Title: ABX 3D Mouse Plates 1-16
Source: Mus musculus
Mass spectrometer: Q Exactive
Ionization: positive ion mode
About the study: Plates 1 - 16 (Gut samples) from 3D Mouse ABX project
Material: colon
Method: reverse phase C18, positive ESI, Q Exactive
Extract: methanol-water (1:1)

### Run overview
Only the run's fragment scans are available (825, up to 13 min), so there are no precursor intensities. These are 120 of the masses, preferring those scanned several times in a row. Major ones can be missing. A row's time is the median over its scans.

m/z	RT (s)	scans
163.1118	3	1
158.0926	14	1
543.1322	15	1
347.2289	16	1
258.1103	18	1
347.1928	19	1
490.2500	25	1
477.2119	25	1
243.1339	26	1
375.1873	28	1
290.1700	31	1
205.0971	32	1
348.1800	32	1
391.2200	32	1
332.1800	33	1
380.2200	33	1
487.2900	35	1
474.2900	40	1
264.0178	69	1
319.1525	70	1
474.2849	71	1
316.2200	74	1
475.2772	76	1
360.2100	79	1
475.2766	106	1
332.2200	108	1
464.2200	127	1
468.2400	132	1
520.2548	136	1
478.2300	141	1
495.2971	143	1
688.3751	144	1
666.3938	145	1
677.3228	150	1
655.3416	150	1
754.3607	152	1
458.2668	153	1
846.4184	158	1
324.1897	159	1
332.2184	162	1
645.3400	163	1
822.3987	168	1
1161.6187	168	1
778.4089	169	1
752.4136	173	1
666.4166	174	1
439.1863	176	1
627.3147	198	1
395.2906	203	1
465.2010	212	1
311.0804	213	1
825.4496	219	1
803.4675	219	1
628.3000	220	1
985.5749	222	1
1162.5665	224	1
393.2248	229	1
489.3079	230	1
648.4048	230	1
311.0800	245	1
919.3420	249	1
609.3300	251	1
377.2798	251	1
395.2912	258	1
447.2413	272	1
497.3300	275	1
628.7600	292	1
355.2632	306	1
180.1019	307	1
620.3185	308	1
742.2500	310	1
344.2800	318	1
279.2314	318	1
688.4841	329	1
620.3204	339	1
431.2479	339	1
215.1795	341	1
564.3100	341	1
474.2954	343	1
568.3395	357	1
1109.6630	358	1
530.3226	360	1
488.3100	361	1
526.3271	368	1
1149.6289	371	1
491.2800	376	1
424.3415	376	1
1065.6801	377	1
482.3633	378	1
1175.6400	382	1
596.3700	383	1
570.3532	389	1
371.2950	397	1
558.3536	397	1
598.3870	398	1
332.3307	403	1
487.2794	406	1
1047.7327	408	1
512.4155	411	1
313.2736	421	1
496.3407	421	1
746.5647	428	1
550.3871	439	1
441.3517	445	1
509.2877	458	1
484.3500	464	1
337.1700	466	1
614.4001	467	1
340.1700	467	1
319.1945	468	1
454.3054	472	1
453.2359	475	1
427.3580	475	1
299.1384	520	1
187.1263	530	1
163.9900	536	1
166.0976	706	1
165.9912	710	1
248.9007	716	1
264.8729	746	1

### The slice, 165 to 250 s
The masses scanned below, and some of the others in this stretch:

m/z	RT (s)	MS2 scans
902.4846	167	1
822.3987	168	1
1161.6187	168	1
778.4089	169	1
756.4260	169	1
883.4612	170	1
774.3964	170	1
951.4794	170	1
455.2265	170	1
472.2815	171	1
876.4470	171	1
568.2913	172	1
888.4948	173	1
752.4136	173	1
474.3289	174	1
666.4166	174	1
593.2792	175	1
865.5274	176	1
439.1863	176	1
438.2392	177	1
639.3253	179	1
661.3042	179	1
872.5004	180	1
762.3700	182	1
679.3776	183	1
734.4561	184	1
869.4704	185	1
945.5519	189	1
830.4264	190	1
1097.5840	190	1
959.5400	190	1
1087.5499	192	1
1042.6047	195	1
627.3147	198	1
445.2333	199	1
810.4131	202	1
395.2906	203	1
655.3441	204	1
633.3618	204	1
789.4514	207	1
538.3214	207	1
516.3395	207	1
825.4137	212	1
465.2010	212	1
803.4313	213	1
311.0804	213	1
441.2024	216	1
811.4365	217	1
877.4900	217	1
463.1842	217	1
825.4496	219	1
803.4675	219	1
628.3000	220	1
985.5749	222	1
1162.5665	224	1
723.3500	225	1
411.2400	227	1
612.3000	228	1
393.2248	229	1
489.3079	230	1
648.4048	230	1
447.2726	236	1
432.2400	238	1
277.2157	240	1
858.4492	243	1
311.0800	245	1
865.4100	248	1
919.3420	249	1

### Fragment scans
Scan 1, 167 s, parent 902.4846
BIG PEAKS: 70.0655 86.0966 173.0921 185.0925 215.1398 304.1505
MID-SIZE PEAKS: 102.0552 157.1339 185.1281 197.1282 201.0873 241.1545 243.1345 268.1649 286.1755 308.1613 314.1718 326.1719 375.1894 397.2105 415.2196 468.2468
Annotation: Best ion formula, uncertain: C39H68N9O15+.
Assigned peaks: 70.0655 C4H8N+; 86.0966 C5H12N+; 102.0552 C4H8NO2+; 157.1339 C8H17N2O+; 173.0921 C7H13N2O3+; 185.0925 C8H13N2O3+; 185.1281 C9H17N2O2+; 197.1282 C10H17N2O2+; 201.0873 C8H13N2O4+; 215.1398 C10H19N2O3+; 241.1545 C12H21N2O3+; 304.1505 C12H22N3O6+

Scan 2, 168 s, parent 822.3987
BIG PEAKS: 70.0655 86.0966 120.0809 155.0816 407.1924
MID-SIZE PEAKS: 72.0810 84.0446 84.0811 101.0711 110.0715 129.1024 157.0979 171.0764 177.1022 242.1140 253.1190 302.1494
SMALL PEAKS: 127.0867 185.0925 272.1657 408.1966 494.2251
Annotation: Low-mass fragments fit 171.0764 C7H11N2O3+, 155.0816 C7H11N2O2+, 129.1024 C6H13N2O+, 127.0867 C6H11N2O+, 120.0809 C8H10N+, 110.0715 C5H8N3+, 101.0711 C4H9N2O+, 86.0966 C5H12N+, 84.0811 C5H10N+, 84.0446 C4H6NO+, 72.0810 C4H10N+, 70.0655 C4H8N+. No formula scored well. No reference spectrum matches.

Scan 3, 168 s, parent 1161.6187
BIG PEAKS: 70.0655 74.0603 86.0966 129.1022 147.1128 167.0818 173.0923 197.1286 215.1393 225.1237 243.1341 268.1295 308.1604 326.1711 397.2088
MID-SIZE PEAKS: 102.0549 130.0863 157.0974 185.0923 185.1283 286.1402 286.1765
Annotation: Best ion formula, uncertain: C50H89N12O17S+.
Assigned peaks: 70.0655 C4H8N+; 74.0603 C3H8NO+; 86.0966 C5H12N+; 102.0549 C4H8NO2+; 129.1022 C6H13N2O+; 130.0863 C6H12NO2+; 147.1128 C6H15N2O2+; 157.0974 C7H13N2O2+; 173.0923 C7H13N2O3+; 185.1283 C9H17N2O2+; 215.1393 C10H19N2O3+

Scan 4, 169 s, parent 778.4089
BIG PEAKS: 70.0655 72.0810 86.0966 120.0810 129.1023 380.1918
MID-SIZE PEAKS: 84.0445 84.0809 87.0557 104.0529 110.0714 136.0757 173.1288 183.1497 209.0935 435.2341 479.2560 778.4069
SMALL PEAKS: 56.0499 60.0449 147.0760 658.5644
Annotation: Best ion formula, uncertain: C35H56N9O11+. Another ion of the same compound would help confirm this.
Assigned peaks: 56.0499 C3H6N+; 60.0449 C2H6NO+; 70.0655 C4H8N+; 72.0810 C4H10N+; 84.0445 C4H6NO+; 84.0809 C5H10N+; 86.0966 C5H12N+; 87.0557 C3H7N2O+; 110.0714 C5H8N3+; 120.0810 C8H10N+; 129.1023 C6H13N2O+; 136.0757 C8H10NO+; 147.0760 C5H11N2O3+; 173.1288 C8H17N2O2+; 183.1497 C10H19N2O+; 778.4069 precursor

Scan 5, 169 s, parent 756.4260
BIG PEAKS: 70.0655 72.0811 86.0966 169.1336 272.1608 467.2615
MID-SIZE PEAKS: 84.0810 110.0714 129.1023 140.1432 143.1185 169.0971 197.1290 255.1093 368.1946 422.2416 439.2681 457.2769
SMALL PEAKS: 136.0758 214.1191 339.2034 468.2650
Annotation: Low-mass fragments fit 143.1185 C7H15N2O+, 140.1432 C9H18N+, 136.0758 C8H10NO+, 129.1023 C6H13N2O+, 110.0714 C5H8N3+, 86.0966 C5H12N+, 84.0810 C5H10N+, 72.0811 C4H10N+, 70.0655 C4H8N+. No formula scored well. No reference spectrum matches.

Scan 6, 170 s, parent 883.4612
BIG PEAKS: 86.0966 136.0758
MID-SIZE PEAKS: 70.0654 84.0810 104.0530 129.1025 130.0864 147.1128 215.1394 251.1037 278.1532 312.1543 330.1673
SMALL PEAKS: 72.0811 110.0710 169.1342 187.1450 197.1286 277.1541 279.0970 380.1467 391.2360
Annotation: Low-mass fragments fit 169.1342 C9H17N2O+, 147.1128 C6H15N2O2+, 136.0758 C8H10NO+, 130.0864 C6H12NO2+, 129.1025 C6H13N2O+, 86.0966 C5H12N+, 84.0810 C5H10N+, 70.0654 C4H8N+. No formula scored well. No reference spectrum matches.

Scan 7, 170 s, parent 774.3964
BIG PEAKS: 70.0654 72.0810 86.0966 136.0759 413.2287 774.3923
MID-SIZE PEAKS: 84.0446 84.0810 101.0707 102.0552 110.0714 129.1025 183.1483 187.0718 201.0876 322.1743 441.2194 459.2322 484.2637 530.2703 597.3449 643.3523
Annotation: Low-mass fragments fit 136.0759 C8H10NO+, 129.1025 C6H13N2O+, 110.0714 C5H8N3+, 102.0552 C4H8NO2+, 101.0707 C4H9N2O+, 86.0966 C5H12N+, 84.0810 C5H10N+, 84.0446 C4H6NO+, 72.0810 C4H10N+, 70.0654 C4H8N+. No formula scored well. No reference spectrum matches.

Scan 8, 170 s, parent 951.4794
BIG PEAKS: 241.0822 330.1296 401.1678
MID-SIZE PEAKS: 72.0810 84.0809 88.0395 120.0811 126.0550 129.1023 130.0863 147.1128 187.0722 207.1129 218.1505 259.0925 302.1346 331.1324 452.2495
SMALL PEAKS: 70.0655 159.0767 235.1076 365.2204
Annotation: Low-mass fragments fit 159.0767 C6H11N2O3+, 147.1128 C6H15N2O2+, 130.0863 C6H12NO2+, 129.1023 C6H13N2O+, 126.0550 C6H8NO2+, 120.0811 C8H10N+, 88.0395 C3H6NO2+, 84.0809 C5H10N+, 72.0810 C4H10N+, 70.0655 C4H8N+. No formula scored well. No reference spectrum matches.

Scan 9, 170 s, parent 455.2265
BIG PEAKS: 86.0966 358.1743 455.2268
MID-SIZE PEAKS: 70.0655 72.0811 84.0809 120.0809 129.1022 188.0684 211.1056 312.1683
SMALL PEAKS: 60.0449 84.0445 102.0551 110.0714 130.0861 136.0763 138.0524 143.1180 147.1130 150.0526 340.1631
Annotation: Ion C22H32N4NaO5+, likely [M+Na]+ of C22H32N4O5; structure open.
Assigned peaks: 60.0449 C2H6NO+; 70.0655 C4H8N+; 72.0811 C4H10N+; 84.0445 C4H6NO+; 84.0809 C5H10N+; 86.0966 C5H12N+; 102.0551 C4H8NO2+; 110.0714 C5H8N3+; 120.0809 C8H10N+; 129.1022 C6H13N2O+; 130.0861 C6H12NO2+; 136.0763 C8H10NO+; 138.0524 C5H9NNaO2+; 143.1180 C7H15N2O+; 147.1130 C6H15N2O2+; 150.0526 C6H9NNaO2+; 188.0684 C9H11NNaO2+; 211.1056 C8H16N2NaO3+; 312.1683 C16H23N3NaO2+; 340.1631 C17H23N3NaO3+; 358.1743 C17H25N3NaO4+ (loss of C5H7NO); 455.2268 precursor

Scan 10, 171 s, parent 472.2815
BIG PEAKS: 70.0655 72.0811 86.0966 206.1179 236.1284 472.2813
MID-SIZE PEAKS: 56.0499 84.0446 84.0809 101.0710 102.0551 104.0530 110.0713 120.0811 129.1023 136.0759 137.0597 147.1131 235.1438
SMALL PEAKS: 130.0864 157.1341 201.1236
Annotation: Ion C26H38N3O5+, likely [M+H]+ of C26H37N3O5; structure open. Likely class: Phenols. A better scan would help confirm this.
Assigned peaks: 56.0499 C3H6N+; 70.0655 C4H8N+; 72.0811 C4H10N+; 84.0446 C4H6NO+; 84.0809 C5H10N+; 86.0966 C5H12N+; 101.0710 C4H9N2O+; 102.0551 C4H8NO2+; 110.0713 C5H8N3+; 120.0811 C8H10N+; 129.1023 C6H13N2O+; 130.0864 C6H12NO2+; 136.0759 C8H10NO+; 137.0597 C8H9O2+; 147.1131 C6H15N2O2+; 157.1341 C8H17N2O+; 201.1236 C9H17N2O3+; 206.1179 C12H16NO2+; 235.1438 C13H19N2O2+; 236.1284 C13H18NO3+; 472.2813 precursor
Ranked candidates for C26H37N3O5 [M+H]+: COc1cc(CCC(=O)NCCCN(CCCCN)C(=O)CCc2ccc(O)cc2)ccc1O (in silico): 10%; COc1cc(CCC(=O)N(CCCCN)CCCNC(=O)CCc2ccc(O)cc2)ccc1O (in silico): 4%; not listed: 86%

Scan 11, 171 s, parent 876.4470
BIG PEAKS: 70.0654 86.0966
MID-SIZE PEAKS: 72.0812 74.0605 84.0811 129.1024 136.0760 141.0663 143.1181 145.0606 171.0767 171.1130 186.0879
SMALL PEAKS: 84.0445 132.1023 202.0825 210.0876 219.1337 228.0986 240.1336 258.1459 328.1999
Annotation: Low-mass fragments fit 171.1130 C8H15N2O2+, 171.0767 C7H11N2O3+, 145.0606 C5H9N2O3+, 143.1181 C7H15N2O+, 141.0663 C6H9N2O2+, 136.0760 C8H10NO+, 132.1023 C6H14NO2+, 129.1024 C6H13N2O+, 86.0966 C5H12N+, 84.0811 C5H10N+, 84.0445 C4H6NO+, 74.0605 C3H8NO+, 72.0812 C4H10N+, 70.0654 C4H8N+. No formula scored well. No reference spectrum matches.

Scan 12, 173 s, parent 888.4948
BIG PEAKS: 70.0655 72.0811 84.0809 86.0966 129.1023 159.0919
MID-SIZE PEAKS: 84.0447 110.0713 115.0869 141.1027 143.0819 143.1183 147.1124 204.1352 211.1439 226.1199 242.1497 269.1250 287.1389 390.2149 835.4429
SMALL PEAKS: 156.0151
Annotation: Low-mass fragments fit 159.0919 C10H11N2+, 147.1124 C6H15N2O2+, 143.1183 C7H15N2O+, 143.0819 C6H11N2O2+, 141.1027 C7H13N2O+, 129.1023 C6H13N2O+, 115.0869 C5H11N2O+, 110.0713 C5H8N3+, 86.0966 C5H12N+, 84.0809 C5H10N+, 84.0447 C4H6NO+, 72.0811 C4H10N+, 70.0655 C4H8N+. No formula scored well. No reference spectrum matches.

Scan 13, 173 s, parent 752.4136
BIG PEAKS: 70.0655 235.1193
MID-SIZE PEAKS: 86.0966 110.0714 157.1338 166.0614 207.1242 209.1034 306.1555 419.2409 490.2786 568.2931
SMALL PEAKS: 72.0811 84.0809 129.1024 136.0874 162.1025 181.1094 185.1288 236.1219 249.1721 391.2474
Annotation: Low-mass fragments fit 157.1338 C8H17N2O+, 129.1024 C6H13N2O+, 110.0714 C5H8N3+, 86.0966 C5H12N+, 70.0655 C4H8N+. No formula scored well. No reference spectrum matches.

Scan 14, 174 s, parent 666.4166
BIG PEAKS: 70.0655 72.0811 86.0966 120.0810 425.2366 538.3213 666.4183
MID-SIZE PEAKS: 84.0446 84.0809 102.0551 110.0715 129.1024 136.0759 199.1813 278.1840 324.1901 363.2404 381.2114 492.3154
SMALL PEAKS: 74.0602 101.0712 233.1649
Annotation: Ion C30H57N7NaO8+, likely [M+Na]+ of C30H57N7O8; structure open. Likely class: Carboxylic acids and derivatives. Another ion of the same compound would help confirm this.
Assigned peaks: 70.0655 C4H8N+; 72.0811 C4H10N+; 74.0602 C3H8NO+; 84.0446 C4H6NO+; 84.0809 C5H10N+; 86.0966 C5H12N+; 101.0712 C4H9N2O+; 102.0551 C4H8NO2+; 110.0715 C5H8N3+; 120.0810 C8H10N+; 129.1024 C6H13N2O+; 136.0759 C8H10NO+; 199.1813 C11H23N2O+; 233.1649 C14H21N2O+; 538.3213 C24H45N5NaO7+; 666.4183 precursor

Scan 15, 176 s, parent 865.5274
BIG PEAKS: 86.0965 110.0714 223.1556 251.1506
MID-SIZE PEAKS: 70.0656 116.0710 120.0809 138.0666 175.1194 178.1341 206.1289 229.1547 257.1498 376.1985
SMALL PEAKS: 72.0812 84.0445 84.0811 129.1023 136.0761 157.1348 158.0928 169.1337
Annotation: Low-mass fragments fit 120.0809 C8H10N+, 116.0710 C5H10NO2+, 110.0714 C5H8N3+, 86.0965 C5H12N+, 84.0811 C5H10N+, 72.0812 C4H10N+, 70.0656 C4H8N+. No formula scored well. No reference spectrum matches.

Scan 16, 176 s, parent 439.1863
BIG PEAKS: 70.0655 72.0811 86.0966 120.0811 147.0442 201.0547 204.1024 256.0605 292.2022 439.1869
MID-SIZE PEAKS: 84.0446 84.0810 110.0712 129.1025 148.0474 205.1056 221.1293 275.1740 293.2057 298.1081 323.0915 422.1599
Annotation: Ion C24H27N2O6+, likely [M+H]+ of C24H26N2O6; structure open. A better scan would help confirm this.
Assigned peaks: 70.0655 C4H8N+; 72.0811 C4H10N+; 84.0446 C4H6NO+; 84.0810 C5H10N+; 86.0966 C5H12N+; 120.0811 C8H10N+; 129.1025 C6H13N2O+; 147.0442 C9H7O2+; 201.0547 C12H9O3+; 204.1024 C12H14NO2+; 221.1293 C12H17N2O2+; 256.0605 C14H10NO4+; 298.1081 C17H16NO4+; 323.0915 C19H15O5+; 422.1599 C24H24NO6+ (loss of NH3); 439.1869 precursor

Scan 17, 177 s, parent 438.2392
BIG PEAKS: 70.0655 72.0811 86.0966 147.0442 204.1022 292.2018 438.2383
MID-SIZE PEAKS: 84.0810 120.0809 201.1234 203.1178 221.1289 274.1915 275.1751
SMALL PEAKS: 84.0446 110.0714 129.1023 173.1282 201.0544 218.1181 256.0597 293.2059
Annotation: [M+H]+ of C25H31N3O4; best candidate, uncertain: Dicoumaroyl Spermidine, O=C(C=Cc1ccc(O)cc1)NCCCCNCCCNC(=O)C=Cc1ccc(O)cc1.
Assigned peaks: 70.0655 C4H8N+; 72.0811 C4H10N+; 84.0446 C4H6NO+; 84.0810 C5H10N+; 86.0966 C5H12N+; 110.0714 C5H8N3+; 120.0809 C8H10N+; 129.1023 C6H13N2O+; 147.0442 C9H7O2+; 173.1282 C8H17N2O2+; 201.0544 C12H9O3+; 201.1234 C9H17N2O3+; 203.1178 C12H15N2O+; 204.1022 C12H14NO2+; 218.1181 C13H16NO2+; 221.1289 C12H17N2O2+; 256.0597 C14H10NO4+; 274.1915 C16H24N3O+; 275.1751 C16H23N2O2+; 292.2018 C16H26N3O2+; 438.2383 precursor
Ranked candidates for C25H31N3O4 [M+H]+: Dicoumaroyl Spermidine, O=C(C=Cc1ccc(O)cc1)NCCCCNCCCNC(=O)C=Cc1ccc(O)cc1: 50%; O=C1CC(c2ccc(O)cc2)NCCCN(C(=O)C=Cc2ccc(O)cc2)CCCCN1: 9%; O=C1CC(c2ccc(O)cc2)NCCCCN(C(=O)C=Cc2ccc(O)cc2)CCCN1 (in silico): 3%; not listed: 38%

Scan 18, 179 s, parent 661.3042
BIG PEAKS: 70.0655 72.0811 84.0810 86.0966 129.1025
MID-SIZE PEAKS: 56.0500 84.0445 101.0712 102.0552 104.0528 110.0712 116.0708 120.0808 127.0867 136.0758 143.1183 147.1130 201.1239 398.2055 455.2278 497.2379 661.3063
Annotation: Ion C30H46N4NaO11+, likely [M+Na]+ of C30H46N4O11; structure open. A better scan would help confirm this.
Assigned peaks: 56.0500 C3H6N+; 70.0655 C4H8N+; 72.0811 C4H10N+; 84.0445 C4H6NO+; 84.0810 C5H10N+; 86.0966 C5H12N+; 101.0712 C4H9N2O+; 102.0552 C4H8NO2+; 110.0712 C5H8N3+; 116.0708 C5H10NO2+; 120.0808 C8H10N+; 127.0867 C6H11N2O+; 129.1025 C6H13N2O+; 136.0758 C8H10NO+; 143.1183 C7H15N2O+; 147.1130 C6H15N2O2+; 201.1239 C9H17N2O3+; 398.2055 C20H29N3NaO4+; 661.3063 precursor
Ranked candidates for C30H46N4O11 [M+Na]+: CC(C)CC(NC(=O)C(NCC(=O)C(O)C(O)C(O)CO)C(C)O)C(=O)NC(Cc1ccccc1)C(=O)N1CCCC1C(=O)O (in silico): 6%; CC(C)CC(NC(=O)C1CCCN1C(=O)C(NCC(=O)C(O)C(O)C(O)CO)C(C)O)C(=O)NC(Cc1ccccc1)C(=O)O (in silico): 5%; not listed: 89%

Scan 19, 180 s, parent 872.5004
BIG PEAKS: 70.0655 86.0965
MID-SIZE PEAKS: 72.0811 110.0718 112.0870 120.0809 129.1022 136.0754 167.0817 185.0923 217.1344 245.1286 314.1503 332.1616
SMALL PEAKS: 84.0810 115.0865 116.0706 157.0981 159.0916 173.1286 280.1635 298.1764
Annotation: Low-mass fragments fit 173.1286 C8H17N2O2+, 167.0817 C8H11N2O2+, 159.0916 C10H11N2+, 120.0809 C8H10N+, 115.0865 C5H11N2O+, 112.0870 C5H10N3+, 86.0965 C5H12N+, 84.0810 C5H10N+, 72.0811 C4H10N+, 70.0655 C4H8N+. No formula scored well. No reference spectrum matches.

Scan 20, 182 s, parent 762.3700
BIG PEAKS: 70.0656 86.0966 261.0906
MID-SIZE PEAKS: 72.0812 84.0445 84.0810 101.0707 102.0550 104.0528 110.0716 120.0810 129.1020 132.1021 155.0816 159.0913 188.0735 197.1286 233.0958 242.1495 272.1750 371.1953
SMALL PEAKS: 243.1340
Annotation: Best ion formula, uncertain: C32H56N7O12S+. Likely class: Carboxylic acids and derivatives.
Assigned peaks: 70.0656 C4H8N+; 72.0812 C4H10N+; 84.0445 C4H6NO+; 84.0810 C5H10N+; 86.0966 C5H12N+; 101.0707 C4H9N2O+; 102.0550 C4H8NO2+; 104.0528 C4H10NS+; 110.0716 C5H8N3+; 120.0810 C8H10N+; 129.1020 C6H13N2O+; 132.1021 C6H14NO2+; 155.0816 C7H11N2O2+; 159.0913 C10H11N2+; 188.0735 C8H14NO2S+; 197.1286 C10H17N2O2+; 242.1495 C11H20N3O3+; 243.1340 C11H19N2O4+

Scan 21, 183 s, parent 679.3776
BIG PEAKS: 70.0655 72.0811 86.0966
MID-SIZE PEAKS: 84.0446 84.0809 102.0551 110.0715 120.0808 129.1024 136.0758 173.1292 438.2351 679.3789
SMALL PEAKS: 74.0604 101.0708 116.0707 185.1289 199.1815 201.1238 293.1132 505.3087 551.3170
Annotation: Low-mass fragments fit 136.0758 C8H10NO+, 129.1024 C6H13N2O+, 120.0808 C8H10N+, 110.0715 C5H8N3+, 102.0551 C4H8NO2+, 101.0708 C4H9N2O+, 86.0966 C5H12N+, 84.0809 C5H10N+, 84.0446 C4H6NO+, 74.0604 C3H8NO+, 72.0811 C4H10N+, 70.0655 C4H8N+. No formula scored well. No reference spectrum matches.

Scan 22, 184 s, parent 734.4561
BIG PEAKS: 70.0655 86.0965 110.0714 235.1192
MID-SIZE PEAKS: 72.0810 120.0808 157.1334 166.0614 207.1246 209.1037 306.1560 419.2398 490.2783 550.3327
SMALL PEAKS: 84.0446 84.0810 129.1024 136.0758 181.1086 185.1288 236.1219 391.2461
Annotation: Ion C35H60N9O8+, likely [M+H]+ of C35H59N9O8; structure open. Likely class: Polypeptides. A better scan would help confirm this.
Assigned peaks: 70.0655 C4H8N+; 72.0810 C4H10N+; 84.0446 C4H6NO+; 84.0810 C5H10N+; 86.0965 C5H12N+; 110.0714 C5H8N3+; 120.0808 C8H10N+; 129.1024 C6H13N2O+; 136.0758 C8H10NO+; 157.1334 C8H17N2O+; 166.0614 C7H8N3O2+; 181.1086 C8H13N4O+; 185.1288 C9H17N2O2+; 207.1246 C10H15N4O+; 209.1037 C9H13N4O2+; 235.1192 C11H15N4O2+; 550.3327 C21H44N9O8+

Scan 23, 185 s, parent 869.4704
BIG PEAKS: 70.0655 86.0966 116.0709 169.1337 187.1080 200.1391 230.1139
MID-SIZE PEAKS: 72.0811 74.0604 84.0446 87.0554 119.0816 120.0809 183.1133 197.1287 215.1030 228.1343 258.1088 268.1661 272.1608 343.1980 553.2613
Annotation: Low-mass fragments fit 169.1337 C9H17N2O+, 120.0809 C8H10N+, 119.0816 C4H11N2O2+, 116.0709 C5H10NO2+, 87.0554 C3H7N2O+, 86.0966 C5H12N+, 84.0446 C4H6NO+, 74.0604 C3H8NO+, 72.0811 C4H10N+, 70.0655 C4H8N+. No formula scored well. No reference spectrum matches.

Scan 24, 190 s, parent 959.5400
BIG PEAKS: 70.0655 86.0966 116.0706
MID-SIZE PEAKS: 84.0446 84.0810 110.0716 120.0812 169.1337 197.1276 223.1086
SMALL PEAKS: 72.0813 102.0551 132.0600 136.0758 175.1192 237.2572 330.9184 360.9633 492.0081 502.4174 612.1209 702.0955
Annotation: Low-mass fragments fit 169.1337 C9H17N2O+, 136.0758 C8H10NO+, 120.0812 C8H10N+, 116.0706 C5H10NO2+, 110.0716 C5H8N3+, 102.0551 C4H8NO2+, 86.0966 C5H12N+, 84.0810 C5H10N+, 84.0446 C4H6NO+, 72.0813 C4H10N+, 70.0655 C4H8N+. No formula scored well. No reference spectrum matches.

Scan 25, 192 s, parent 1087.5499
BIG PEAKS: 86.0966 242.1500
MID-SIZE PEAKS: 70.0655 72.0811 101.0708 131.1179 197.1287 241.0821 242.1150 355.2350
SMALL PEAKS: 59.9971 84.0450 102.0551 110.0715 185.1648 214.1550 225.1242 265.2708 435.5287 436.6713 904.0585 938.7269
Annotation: Low-mass fragments fit 110.0715 C5H8N3+, 102.0551 C4H8NO2+, 101.0708 C4H9N2O+, 86.0966 C5H12N+, 84.0450 C4H6NO+, 72.0811 C4H10N+, 70.0655 C4H8N+. No formula scored well. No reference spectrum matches.

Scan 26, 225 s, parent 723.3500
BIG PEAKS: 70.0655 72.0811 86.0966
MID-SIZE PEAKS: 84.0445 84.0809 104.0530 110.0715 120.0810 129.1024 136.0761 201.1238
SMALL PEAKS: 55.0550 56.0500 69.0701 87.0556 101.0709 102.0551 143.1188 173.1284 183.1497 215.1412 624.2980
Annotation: Low-mass fragments fit 143.1188 C7H15N2O+, 136.0761 C8H10NO+, 129.1024 C6H13N2O+, 120.0810 C8H10N+, 110.0715 C5H8N3+, 86.0966 C5H12N+, 84.0809 C5H10N+, 84.0445 C4H6NO+, 72.0811 C4H10N+, 70.0655 C4H8N+. No formula scored well. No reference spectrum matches.

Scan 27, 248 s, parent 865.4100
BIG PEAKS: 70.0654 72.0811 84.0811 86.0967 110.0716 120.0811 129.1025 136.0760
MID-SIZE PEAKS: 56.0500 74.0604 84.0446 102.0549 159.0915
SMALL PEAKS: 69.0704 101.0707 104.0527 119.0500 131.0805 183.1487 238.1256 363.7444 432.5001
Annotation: Low-mass fragments fit 159.0915 C10H11N2+, 136.0760 C8H10NO+, 129.1025 C6H13N2O+, 120.0811 C8H10N+, 102.0549 C4H8NO2+, 101.0707 C4H9N2O+, 86.0967 C5H12N+, 84.0811 C5H10N+, 84.0446 C4H6NO+, 74.0604 C3H8NO+, 72.0811 C4H10N+, 70.0654 C4H8N+, 69.0704 C5H9+, 56.0500 C3H6N+. No formula scored well. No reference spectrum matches.

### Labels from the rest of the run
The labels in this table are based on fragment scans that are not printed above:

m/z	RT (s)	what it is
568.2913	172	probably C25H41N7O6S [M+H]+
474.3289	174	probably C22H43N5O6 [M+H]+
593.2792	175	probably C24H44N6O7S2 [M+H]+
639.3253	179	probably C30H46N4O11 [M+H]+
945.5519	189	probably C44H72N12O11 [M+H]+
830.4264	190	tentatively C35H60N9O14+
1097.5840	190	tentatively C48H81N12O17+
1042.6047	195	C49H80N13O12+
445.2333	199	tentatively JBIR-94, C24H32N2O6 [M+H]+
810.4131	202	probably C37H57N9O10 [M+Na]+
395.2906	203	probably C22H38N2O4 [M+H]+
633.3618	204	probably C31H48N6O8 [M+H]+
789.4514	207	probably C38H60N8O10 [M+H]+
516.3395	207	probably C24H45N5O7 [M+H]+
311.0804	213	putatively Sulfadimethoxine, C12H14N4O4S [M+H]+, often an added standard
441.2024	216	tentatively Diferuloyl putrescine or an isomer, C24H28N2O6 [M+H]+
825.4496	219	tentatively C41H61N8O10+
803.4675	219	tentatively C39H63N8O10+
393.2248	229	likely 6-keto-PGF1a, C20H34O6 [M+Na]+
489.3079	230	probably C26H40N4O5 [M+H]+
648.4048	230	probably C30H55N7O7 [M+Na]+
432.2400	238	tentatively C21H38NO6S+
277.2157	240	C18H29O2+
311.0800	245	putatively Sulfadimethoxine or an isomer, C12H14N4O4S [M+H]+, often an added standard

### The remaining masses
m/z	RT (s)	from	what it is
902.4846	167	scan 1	tentatively C39H68N9O15+
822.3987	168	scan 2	no label
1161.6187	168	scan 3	tentatively C50H89N12O17S+
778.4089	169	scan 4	tentatively C35H56N9O11+
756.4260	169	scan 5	no label
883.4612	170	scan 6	no label
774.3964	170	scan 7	no label
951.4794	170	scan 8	no label
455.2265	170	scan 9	probably C22H32N4O5 [M+Na]+
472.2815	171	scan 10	probably C26H37N3O5 [M+H]+
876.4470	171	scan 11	no label
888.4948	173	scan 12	no label
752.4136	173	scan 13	no label
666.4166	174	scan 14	probably C30H57N7O8 [M+Na]+
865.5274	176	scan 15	no label
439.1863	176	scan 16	probably C24H26N2O6 [M+H]+
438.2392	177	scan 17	tentatively Dicoumaroyl Spermidine, C25H31N3O4 [M+H]+
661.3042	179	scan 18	probably C30H46N4O11 [M+Na]+
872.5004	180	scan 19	no label
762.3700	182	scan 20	tentatively C32H56N7O12S+
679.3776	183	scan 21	no label
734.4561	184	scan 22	probably C35H59N9O8 [M+H]+
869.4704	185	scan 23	no label
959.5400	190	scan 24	no label
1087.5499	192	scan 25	no label
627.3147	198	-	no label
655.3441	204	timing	probably [M+Na]+ of the molecule that gives 633.3618 (C31H48N6O8)
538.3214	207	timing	probably [M+Na]+ of the molecule that gives 516.3395 (C24H45N5O7)
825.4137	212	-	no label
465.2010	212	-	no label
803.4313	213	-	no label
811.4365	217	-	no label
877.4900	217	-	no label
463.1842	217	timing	probably [M+Na]+ of the molecule that gives 441.2024 (tentatively Diferuloyl putrescine or an isomer)
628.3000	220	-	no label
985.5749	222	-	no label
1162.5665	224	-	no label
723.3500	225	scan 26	no label
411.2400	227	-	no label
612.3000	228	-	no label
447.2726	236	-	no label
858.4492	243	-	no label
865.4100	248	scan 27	no label
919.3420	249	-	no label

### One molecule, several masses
- At 204 s, 2 masses probably come from one molecule, C31H48N6O8: 633.3618 [M+H]+ and 655.3441 [M+Na]+.
- At 207 s, 2 masses probably come from one molecule, C24H45N5O7: 516.3395 [M+H]+ and 538.3214 [M+Na]+.
- At 216 s, 2 masses probably come from one molecule, tentatively Diferuloyl putrescine or an isomer (C24H28N2O6): 441.2024 [M+H]+ and 463.1842 [M+Na]+.